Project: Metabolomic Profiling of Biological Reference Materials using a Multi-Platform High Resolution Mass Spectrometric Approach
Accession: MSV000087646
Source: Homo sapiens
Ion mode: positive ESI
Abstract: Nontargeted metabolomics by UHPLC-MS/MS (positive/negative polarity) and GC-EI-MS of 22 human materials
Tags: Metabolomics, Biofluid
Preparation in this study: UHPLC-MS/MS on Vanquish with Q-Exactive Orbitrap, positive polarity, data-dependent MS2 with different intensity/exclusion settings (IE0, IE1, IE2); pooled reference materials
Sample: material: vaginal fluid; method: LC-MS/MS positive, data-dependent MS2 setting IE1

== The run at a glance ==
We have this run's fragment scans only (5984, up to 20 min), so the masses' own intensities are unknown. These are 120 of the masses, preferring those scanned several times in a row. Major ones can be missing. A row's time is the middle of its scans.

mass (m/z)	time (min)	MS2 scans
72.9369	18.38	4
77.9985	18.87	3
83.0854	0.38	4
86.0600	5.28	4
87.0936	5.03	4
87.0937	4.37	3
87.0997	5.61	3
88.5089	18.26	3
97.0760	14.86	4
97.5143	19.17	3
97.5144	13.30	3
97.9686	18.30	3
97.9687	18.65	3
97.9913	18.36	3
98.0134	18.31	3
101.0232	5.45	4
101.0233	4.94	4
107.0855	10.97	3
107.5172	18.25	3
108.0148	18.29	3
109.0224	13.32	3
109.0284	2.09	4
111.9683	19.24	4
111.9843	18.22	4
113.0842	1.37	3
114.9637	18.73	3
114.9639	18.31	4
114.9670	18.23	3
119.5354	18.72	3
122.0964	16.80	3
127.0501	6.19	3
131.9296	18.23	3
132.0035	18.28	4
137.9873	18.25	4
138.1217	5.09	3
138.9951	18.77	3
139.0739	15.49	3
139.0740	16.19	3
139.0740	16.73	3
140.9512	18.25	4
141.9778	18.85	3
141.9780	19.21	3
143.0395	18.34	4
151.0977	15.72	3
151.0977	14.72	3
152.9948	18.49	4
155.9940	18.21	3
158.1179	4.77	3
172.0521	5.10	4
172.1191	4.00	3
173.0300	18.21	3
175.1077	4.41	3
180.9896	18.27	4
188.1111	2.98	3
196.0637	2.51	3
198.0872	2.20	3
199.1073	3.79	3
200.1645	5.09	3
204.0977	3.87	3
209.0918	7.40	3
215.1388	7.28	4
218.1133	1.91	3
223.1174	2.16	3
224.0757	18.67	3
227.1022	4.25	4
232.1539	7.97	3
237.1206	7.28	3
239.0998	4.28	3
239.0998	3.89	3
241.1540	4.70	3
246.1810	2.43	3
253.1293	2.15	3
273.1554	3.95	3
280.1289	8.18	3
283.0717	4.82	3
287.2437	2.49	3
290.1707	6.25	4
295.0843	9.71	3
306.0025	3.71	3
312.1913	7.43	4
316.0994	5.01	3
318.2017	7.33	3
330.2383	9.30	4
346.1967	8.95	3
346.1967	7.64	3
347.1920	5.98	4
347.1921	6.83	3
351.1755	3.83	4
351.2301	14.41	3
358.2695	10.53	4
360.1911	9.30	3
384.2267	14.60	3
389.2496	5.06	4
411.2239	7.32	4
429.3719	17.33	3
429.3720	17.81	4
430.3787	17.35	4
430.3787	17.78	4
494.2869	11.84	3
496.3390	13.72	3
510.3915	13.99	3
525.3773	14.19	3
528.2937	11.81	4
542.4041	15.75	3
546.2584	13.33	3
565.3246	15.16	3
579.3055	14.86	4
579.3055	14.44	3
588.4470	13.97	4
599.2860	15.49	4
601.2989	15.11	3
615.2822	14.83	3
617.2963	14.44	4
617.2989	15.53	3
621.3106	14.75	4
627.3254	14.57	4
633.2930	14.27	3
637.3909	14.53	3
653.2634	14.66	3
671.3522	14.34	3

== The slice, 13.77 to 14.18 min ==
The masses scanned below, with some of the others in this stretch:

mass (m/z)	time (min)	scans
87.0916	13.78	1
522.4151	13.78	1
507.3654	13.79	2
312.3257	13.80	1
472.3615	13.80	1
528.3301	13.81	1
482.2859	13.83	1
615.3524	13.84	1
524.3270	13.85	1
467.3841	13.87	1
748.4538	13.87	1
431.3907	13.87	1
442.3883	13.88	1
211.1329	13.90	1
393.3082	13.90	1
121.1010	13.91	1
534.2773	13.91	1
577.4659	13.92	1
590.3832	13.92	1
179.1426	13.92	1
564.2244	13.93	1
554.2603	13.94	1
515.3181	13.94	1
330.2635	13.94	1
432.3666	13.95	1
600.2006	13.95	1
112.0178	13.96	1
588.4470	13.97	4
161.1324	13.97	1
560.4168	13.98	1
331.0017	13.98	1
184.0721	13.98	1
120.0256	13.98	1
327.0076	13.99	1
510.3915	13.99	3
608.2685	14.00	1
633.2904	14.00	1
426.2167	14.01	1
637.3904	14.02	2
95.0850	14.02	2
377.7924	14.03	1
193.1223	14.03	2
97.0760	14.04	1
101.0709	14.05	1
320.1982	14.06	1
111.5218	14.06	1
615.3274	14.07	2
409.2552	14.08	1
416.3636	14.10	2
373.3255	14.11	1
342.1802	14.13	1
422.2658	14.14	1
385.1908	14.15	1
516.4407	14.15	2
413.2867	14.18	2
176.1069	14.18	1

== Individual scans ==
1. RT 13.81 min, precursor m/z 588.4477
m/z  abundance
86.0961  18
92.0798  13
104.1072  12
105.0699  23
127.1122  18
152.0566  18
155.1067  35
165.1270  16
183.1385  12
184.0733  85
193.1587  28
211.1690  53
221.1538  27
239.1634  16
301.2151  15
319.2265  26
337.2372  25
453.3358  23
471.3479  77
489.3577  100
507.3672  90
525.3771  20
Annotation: Fragments with one fitting formula: 165.1270 C11H17O+, 155.1067 C9H15O2+, 127.1122 C8H15O+, 105.0699 C8H9+, 104.1072 C5H14NO+, 86.0961 C5H12N+.

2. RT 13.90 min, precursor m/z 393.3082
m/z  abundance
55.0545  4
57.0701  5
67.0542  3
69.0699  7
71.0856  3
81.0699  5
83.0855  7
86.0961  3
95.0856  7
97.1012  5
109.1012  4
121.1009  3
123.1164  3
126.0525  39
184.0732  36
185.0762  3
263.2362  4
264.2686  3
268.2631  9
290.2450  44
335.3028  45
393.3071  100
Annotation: Fragments with one fitting formula: 123.1164 C9H15+, 121.1009 C9H13+, 109.1012 C8H13+, 97.1012 C7H13+, 95.0856 C7H11+, 86.0961 C5H12N+, 83.0855 C6H11+, 81.0699 C6H9+, 71.0856 C5H11+, 69.0699 C5H9+, 67.0542 C5H7+, 57.0701 C4H9+, 55.0545 C4H7+.

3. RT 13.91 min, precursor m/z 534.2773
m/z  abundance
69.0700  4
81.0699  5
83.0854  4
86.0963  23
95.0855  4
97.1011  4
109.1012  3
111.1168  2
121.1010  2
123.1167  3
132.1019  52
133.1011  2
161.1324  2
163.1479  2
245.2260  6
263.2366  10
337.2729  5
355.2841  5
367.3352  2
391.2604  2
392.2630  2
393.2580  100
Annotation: Ranked ion formulas (unconfirmed): C31H40N3O3S+, score 0.23. Mass differences fit C2H8NO4P to 393.2580. Fragments with one fitting formula: 132.1019 C6H14NO2+, 86.0963 C5H12N+.

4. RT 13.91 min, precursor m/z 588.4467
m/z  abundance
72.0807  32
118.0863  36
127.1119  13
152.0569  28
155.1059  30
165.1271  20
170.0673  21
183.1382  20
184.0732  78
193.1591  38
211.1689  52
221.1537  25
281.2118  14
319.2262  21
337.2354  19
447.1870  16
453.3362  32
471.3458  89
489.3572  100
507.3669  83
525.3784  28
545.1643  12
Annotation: Ranked ion formulas (unconfirmed): C32H62NO8+, score 0.57. If C32H62NO8+: assigned ions: 525.3784 C30H53O7+, 507.3669 C30H51O6+, 489.3572 C30H49O5+, 471.3458 C30H47O4+, 319.2262 C20H31O3+, 281.2118 C17H29O3+, 221.1537 C14H21O2+, 211.1689 C13H23O2+, 193.1591 C13H21O+, 183.1382 C11H19O2+, 165.1271 C11H17O+, 155.1059 C9H15O2+, 127.1119 C8H15O+.

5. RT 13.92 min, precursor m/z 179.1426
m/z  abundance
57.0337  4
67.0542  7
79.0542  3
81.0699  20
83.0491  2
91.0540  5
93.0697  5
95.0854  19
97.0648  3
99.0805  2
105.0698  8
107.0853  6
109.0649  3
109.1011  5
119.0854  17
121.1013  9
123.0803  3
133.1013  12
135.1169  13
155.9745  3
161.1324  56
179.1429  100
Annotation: Level 3: related to the [M+H-2H2O]+ ion of 10-Hydroxydecanoic acid, O=C(O)CCCCCCCCCO, with +C2H2 (+26.0157 Da). 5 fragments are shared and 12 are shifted. Ion formula C12H19O+. Likely change: C2H2 more (two carbons and a double bond). The link is tentative.
Peaks:
57.0337 C3H5O+ (loss of C9H14)
67.0542 C5H7+ (loss of C7H12O)
79.0542 C6H7+ (loss of C6H12O)
81.0699 C6H9+ (loss of C6H10O)
83.0491 C5H7O+ (loss of C7H12)
91.0540 C7H7+ (loss of C5H12O)
93.0697 C7H9+ (loss of C5H10O)
95.0854 C7H11+ (loss of C5H8O)
97.0648 C6H9O+ (loss of C6H10)
105.0698 C8H9+ (loss of C4H10O)
107.0853 C8H11+ (loss of C4H8O)
109.0649 C7H9O+ (loss of C5H10)
109.1011 C8H13+ (loss of C4H6O)
119.0854 C9H11+ (loss of C3H8O)
121.1013 C9H13+ (loss of C3H6O)
123.0803 C8H11O+ (loss of C4H8)
133.1013 C10H13+ (loss of C2H6O)
135.1169 C10H15+ (loss of C2H4O)
161.1324 C12H17+ (loss of H2O)
179.1429 C12H19O+ precursor

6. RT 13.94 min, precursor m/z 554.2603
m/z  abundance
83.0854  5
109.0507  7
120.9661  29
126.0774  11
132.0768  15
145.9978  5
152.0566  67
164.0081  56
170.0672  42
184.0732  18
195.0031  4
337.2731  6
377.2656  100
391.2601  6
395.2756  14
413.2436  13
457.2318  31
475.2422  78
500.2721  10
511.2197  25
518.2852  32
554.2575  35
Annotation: Mass differences fit HCl to 518.2852. Fragments with one fitting formula: 109.0507 C4H5N4+.

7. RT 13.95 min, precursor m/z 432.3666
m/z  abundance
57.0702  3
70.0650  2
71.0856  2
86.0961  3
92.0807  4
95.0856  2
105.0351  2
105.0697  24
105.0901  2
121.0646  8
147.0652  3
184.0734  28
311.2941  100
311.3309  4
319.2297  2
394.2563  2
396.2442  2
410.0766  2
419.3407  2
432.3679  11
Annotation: Ranked ion formulas (unconfirmed): C24H50NO5+, score 0.45. Fragments with one fitting formula: 121.0646 C8H9O+, 105.0697 C8H9+.

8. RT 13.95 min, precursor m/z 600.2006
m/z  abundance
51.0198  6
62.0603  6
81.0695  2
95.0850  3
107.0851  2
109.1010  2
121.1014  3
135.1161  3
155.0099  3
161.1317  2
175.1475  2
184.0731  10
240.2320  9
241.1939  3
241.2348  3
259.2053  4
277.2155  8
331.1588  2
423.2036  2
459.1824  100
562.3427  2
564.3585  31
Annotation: Mass differences fit C2H8NO4P to 459.1824. Fragments with one fitting formula: 62.0603 C2H8NO+.

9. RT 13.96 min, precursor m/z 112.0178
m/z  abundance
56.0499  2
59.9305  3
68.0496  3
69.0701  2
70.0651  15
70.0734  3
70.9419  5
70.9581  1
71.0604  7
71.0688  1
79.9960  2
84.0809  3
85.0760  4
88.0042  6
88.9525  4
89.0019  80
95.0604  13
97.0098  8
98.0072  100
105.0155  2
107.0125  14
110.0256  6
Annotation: No annotation.

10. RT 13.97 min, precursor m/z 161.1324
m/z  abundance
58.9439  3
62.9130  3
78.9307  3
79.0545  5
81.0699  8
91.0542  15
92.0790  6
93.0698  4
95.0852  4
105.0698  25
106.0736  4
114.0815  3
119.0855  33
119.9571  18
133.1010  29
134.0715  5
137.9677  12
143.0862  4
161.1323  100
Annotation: The ion is C12H17+.
Peaks:
79.0545 C6H7+ (loss of C6H10)
81.0699 C6H9+ (loss of C6H8)
91.0542 C7H7+ (loss of C5H10)
93.0698 C7H9+ (loss of C5H8)
95.0852 C7H11+ (loss of C5H6)
105.0698 C8H9+ (loss of C4H8)
119.0855 C9H11+ (loss of C3H6)
133.1010 C10H13+ (loss of C2H4)
161.1323 C12H17+ precursor
Possible structures for C12H18O [M+H-H2O]+ (probability):
CC1(C)C2CC=C(C3(O)CC3)C1C2 0.11
2-ethenyl-6-ethylidenebicyclo[2.2.2]octan-2-ol, C=CC1(O)CC2CCC1C(=CC)C2 0.08
something else 0.81

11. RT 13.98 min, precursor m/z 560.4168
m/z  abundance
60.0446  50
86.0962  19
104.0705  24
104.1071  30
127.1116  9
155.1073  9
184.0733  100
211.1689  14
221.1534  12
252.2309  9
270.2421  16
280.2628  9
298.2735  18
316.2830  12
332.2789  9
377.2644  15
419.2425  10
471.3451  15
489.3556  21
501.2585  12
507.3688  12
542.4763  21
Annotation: Fragments with one fitting formula: 127.1116 C8H15O+, 104.1071 C5H14NO+, 104.0705 C4H10NO2+, 86.0962 C5H12N+, 60.0446 C2H6NO+.

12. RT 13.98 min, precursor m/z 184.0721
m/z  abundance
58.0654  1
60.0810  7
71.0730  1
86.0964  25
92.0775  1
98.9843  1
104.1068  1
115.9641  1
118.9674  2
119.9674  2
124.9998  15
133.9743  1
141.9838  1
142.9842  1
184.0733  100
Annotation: Mass differences fit C3H9N to 124.9998, H3PO4 to 86.0964. Fragments with one fitting formula: 86.0964 C5H12N+, 60.0810 C3H10N+.

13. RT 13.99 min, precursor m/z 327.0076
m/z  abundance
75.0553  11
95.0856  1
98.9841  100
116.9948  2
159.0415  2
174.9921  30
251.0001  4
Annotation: Tentative composition C9H19Cl3O4P+. Likely class: Organic phosphoric acids and derivatives.

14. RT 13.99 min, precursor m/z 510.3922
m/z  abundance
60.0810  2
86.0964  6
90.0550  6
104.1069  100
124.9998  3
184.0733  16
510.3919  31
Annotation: Lipid LPC O-18:0 (C26H56NO6P, [M+H]+), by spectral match. (ether lysophosphatidylcholine).
Peaks:
60.0810 C3H10N+
86.0964 C5H12N+
104.1069 C5H14NO+
124.9998 C2H6O4P+
184.0733 C5H15NO4P+
510.3919 C26H57NO6P+ precursor

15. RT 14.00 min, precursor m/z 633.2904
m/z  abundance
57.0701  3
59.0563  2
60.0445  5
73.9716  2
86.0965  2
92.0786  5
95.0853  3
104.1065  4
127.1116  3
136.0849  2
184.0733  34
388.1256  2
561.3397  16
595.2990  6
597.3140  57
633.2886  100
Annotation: Mass differences fit HCl to 597.3140. Fragments with one fitting formula: 127.1116 C8H15O+, 104.1065 C5H14NO+, 60.0445 C2H6NO+.

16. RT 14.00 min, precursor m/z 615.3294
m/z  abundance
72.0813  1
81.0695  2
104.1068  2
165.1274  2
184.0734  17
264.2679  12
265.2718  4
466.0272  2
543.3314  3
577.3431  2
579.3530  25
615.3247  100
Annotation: Mass differences fit HCl to 579.3530. Fragments with one fitting formula: 165.1274 C11H17O+, 104.1068 C5H14NO+, 81.0695 C6H9+, 72.0813 C4H10N+.

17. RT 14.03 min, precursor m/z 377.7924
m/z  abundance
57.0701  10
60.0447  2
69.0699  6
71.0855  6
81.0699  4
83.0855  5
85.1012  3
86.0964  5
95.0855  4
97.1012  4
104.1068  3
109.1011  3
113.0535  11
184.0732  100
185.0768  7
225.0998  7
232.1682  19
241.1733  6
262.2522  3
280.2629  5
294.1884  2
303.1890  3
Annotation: Fragments with one fitting formula: 83.0855 C6H11+, 71.0855 C5H11+, 69.0699 C5H9+, 57.0701 C4H9+.

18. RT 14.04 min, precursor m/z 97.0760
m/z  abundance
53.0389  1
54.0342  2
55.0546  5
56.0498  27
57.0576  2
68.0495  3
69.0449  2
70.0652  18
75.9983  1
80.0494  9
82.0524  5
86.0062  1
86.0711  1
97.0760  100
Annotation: The ion is C5H9N2+.
Peaks:
53.0389 C4H5+ (loss of CH4N2)
54.0342 C3H4N+ (loss of C2H5N)
55.0546 C4H7+ (loss of CH2N2)
56.0498 C3H6N+ (loss of C2H3N)
68.0495 C4H6N+ (loss of CH3N)
69.0449 C3H5N2+ (loss of C2H4)
70.0652 C4H8N+ (loss of HCN)
80.0494 C5H6N+ (loss of NH3)
97.0760 C5H9N2+ precursor

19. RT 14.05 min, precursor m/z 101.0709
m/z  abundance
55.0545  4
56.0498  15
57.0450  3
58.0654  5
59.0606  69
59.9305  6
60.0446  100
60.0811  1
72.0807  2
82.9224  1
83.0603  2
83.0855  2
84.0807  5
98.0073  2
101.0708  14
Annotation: Tentative composition C4H9N2O+.
Peaks:
56.0498 C3H6N+ (loss of CH3NO)
58.0654 C3H8N+ (loss of HNCO)
59.0606 C2H7N2+ (loss of C2H2O)
60.0446 C2H6NO+ (loss of C2H3N)
101.0708 C4H9N2O+ precursor

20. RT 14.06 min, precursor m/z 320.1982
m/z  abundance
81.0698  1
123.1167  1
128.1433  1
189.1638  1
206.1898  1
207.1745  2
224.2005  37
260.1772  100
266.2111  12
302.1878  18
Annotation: C16H31ClNO3+; most likely C16H30ClNO3 as [M+H]+. No structure assigned.
Peaks:
224.2005 C14H26NO+ (loss of C2H5ClO2)
260.1772 C14H27ClNO+ (loss of C2H4O2)
266.2111 C16H28NO2+
302.1878 C16H29ClNO2+ (loss of H2O)

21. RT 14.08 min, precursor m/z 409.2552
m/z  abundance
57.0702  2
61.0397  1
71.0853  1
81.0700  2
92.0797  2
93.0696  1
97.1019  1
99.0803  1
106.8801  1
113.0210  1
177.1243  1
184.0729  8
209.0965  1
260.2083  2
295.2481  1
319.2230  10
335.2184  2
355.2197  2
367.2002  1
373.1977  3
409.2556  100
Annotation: Fragments with one fitting formula: 99.0803 C6H11O+, 93.0696 C7H9+, 81.0700 C6H9+, 71.0853 C5H11+, 57.0702 C4H9+.

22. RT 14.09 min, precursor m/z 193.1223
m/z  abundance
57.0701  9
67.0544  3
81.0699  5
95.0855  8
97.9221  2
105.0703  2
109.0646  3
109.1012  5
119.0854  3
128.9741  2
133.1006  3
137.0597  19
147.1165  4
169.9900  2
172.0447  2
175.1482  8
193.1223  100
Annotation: C12H17O2+; most likely C12H16O2 as [M+H]+. No structure assigned.
Peaks:
57.0701 C4H9+ (loss of C8H8O2)
67.0544 C5H7+ (loss of C7H10O2)
81.0699 C6H9+ (loss of C6H8O2)
95.0855 C7H11+ (loss of C5H6O2)
105.0703 C8H9+ (loss of C4H8O2)
109.0646 C7H9O+ (loss of C5H8O)
109.1012 C8H13+ (loss of C4H4O2)
119.0854 C9H11+ (loss of C3H6O2)
133.1006 C10H13+ (loss of C2H4O2)
137.0597 C8H9O2+ (loss of C4H8)
147.1165 C11H15+ (loss of CH2O2)
193.1223 C12H17O2+ precursor

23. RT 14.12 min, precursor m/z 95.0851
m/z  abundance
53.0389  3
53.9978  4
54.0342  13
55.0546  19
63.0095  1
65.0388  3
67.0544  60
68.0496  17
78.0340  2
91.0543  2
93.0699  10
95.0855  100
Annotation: The ion is C7H11+. This scan alone may not settle the call.
Peaks:
53.0389 C4H5+ (loss of C3H6)
55.0546 C4H7+ (loss of C3H4)
65.0388 C5H5+ (loss of C2H6)
67.0544 C5H7+ (loss of C2H4)
95.0855 C7H11+ precursor

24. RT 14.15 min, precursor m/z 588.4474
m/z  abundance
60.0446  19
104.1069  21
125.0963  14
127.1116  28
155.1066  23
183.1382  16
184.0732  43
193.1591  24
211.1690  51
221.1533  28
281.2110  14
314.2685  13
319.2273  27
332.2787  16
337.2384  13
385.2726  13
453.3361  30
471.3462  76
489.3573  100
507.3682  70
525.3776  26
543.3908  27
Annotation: Ranked ion formulas (unconfirmed): C32H62NO8+, score 0.54. If C32H62NO8+: assigned product ions: 543.3908 C30H55O8+, 525.3776 C30H53O7+, 507.3682 C30H51O6+, 489.3573 C30H49O5+, 471.3462 C30H47O4+, 332.2787 C18H38NO4+, 319.2273 C20H31O3+, 314.2685 C18H36NO3+, 281.2110 C17H29O3+, 221.1533 C14H21O2+, 211.1690 C13H23O2+, 193.1591 C13H21O+, 183.1382 C11H19O2+, 155.1066 C9H15O2+, 127.1116 C8H15O+, 125.0963 C8H13O+. Mass differences fit C2H7N to 543.3908.

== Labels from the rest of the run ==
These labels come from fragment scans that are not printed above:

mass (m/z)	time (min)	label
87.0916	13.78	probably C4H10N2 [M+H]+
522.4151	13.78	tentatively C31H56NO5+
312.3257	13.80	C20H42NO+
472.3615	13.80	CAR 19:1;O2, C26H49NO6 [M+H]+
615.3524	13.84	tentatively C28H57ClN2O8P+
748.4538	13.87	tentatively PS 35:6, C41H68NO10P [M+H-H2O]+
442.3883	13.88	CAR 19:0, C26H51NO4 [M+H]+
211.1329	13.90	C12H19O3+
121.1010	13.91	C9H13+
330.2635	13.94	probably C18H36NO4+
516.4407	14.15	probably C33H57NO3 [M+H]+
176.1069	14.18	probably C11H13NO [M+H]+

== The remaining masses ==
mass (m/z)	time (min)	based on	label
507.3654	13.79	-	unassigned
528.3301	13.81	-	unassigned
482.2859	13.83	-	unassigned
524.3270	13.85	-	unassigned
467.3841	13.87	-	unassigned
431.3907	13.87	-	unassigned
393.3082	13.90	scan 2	unassigned
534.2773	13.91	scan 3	unassigned
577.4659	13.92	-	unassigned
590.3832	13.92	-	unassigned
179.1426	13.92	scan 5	C12H19O+
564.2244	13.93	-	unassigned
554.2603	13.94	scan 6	unassigned
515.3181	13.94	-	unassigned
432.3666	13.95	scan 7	unassigned
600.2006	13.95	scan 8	unassigned
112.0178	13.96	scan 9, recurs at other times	unassigned (perhaps background, or a peak's tail)
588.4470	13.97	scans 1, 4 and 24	unassigned
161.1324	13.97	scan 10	C12H17+
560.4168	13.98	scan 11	unassigned
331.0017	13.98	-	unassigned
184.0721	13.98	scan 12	unassigned
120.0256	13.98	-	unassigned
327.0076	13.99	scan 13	tentatively C9H19Cl3O4P+
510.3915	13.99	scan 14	putatively LPC O-18:0, C26H56NO6P [M+H]+
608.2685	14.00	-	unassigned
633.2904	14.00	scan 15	unassigned
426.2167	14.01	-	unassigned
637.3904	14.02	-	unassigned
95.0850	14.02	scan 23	probably C7H11+
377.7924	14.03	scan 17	unassigned
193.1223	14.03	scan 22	probably C12H16O2 [M+H]+
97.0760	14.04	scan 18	C5H9N2+
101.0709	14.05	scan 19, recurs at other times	tentatively C4H9N2O+ (perhaps background, or a peak's tail)
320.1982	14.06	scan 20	probably C16H30ClNO3 [M+H]+
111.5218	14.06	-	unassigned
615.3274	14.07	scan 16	unassigned
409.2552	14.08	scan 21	unassigned
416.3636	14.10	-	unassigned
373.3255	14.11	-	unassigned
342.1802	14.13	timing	probably [M+Na]+ of the molecule that gives 320.1982 (C16H30ClNO3)
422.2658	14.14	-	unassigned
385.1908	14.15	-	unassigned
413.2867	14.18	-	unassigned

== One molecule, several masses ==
- At 14.06 min, 2 masses probably come from one molecule, C16H30ClNO3: 320.1982 [M+H]+ and 342.1802 [M+Na]+.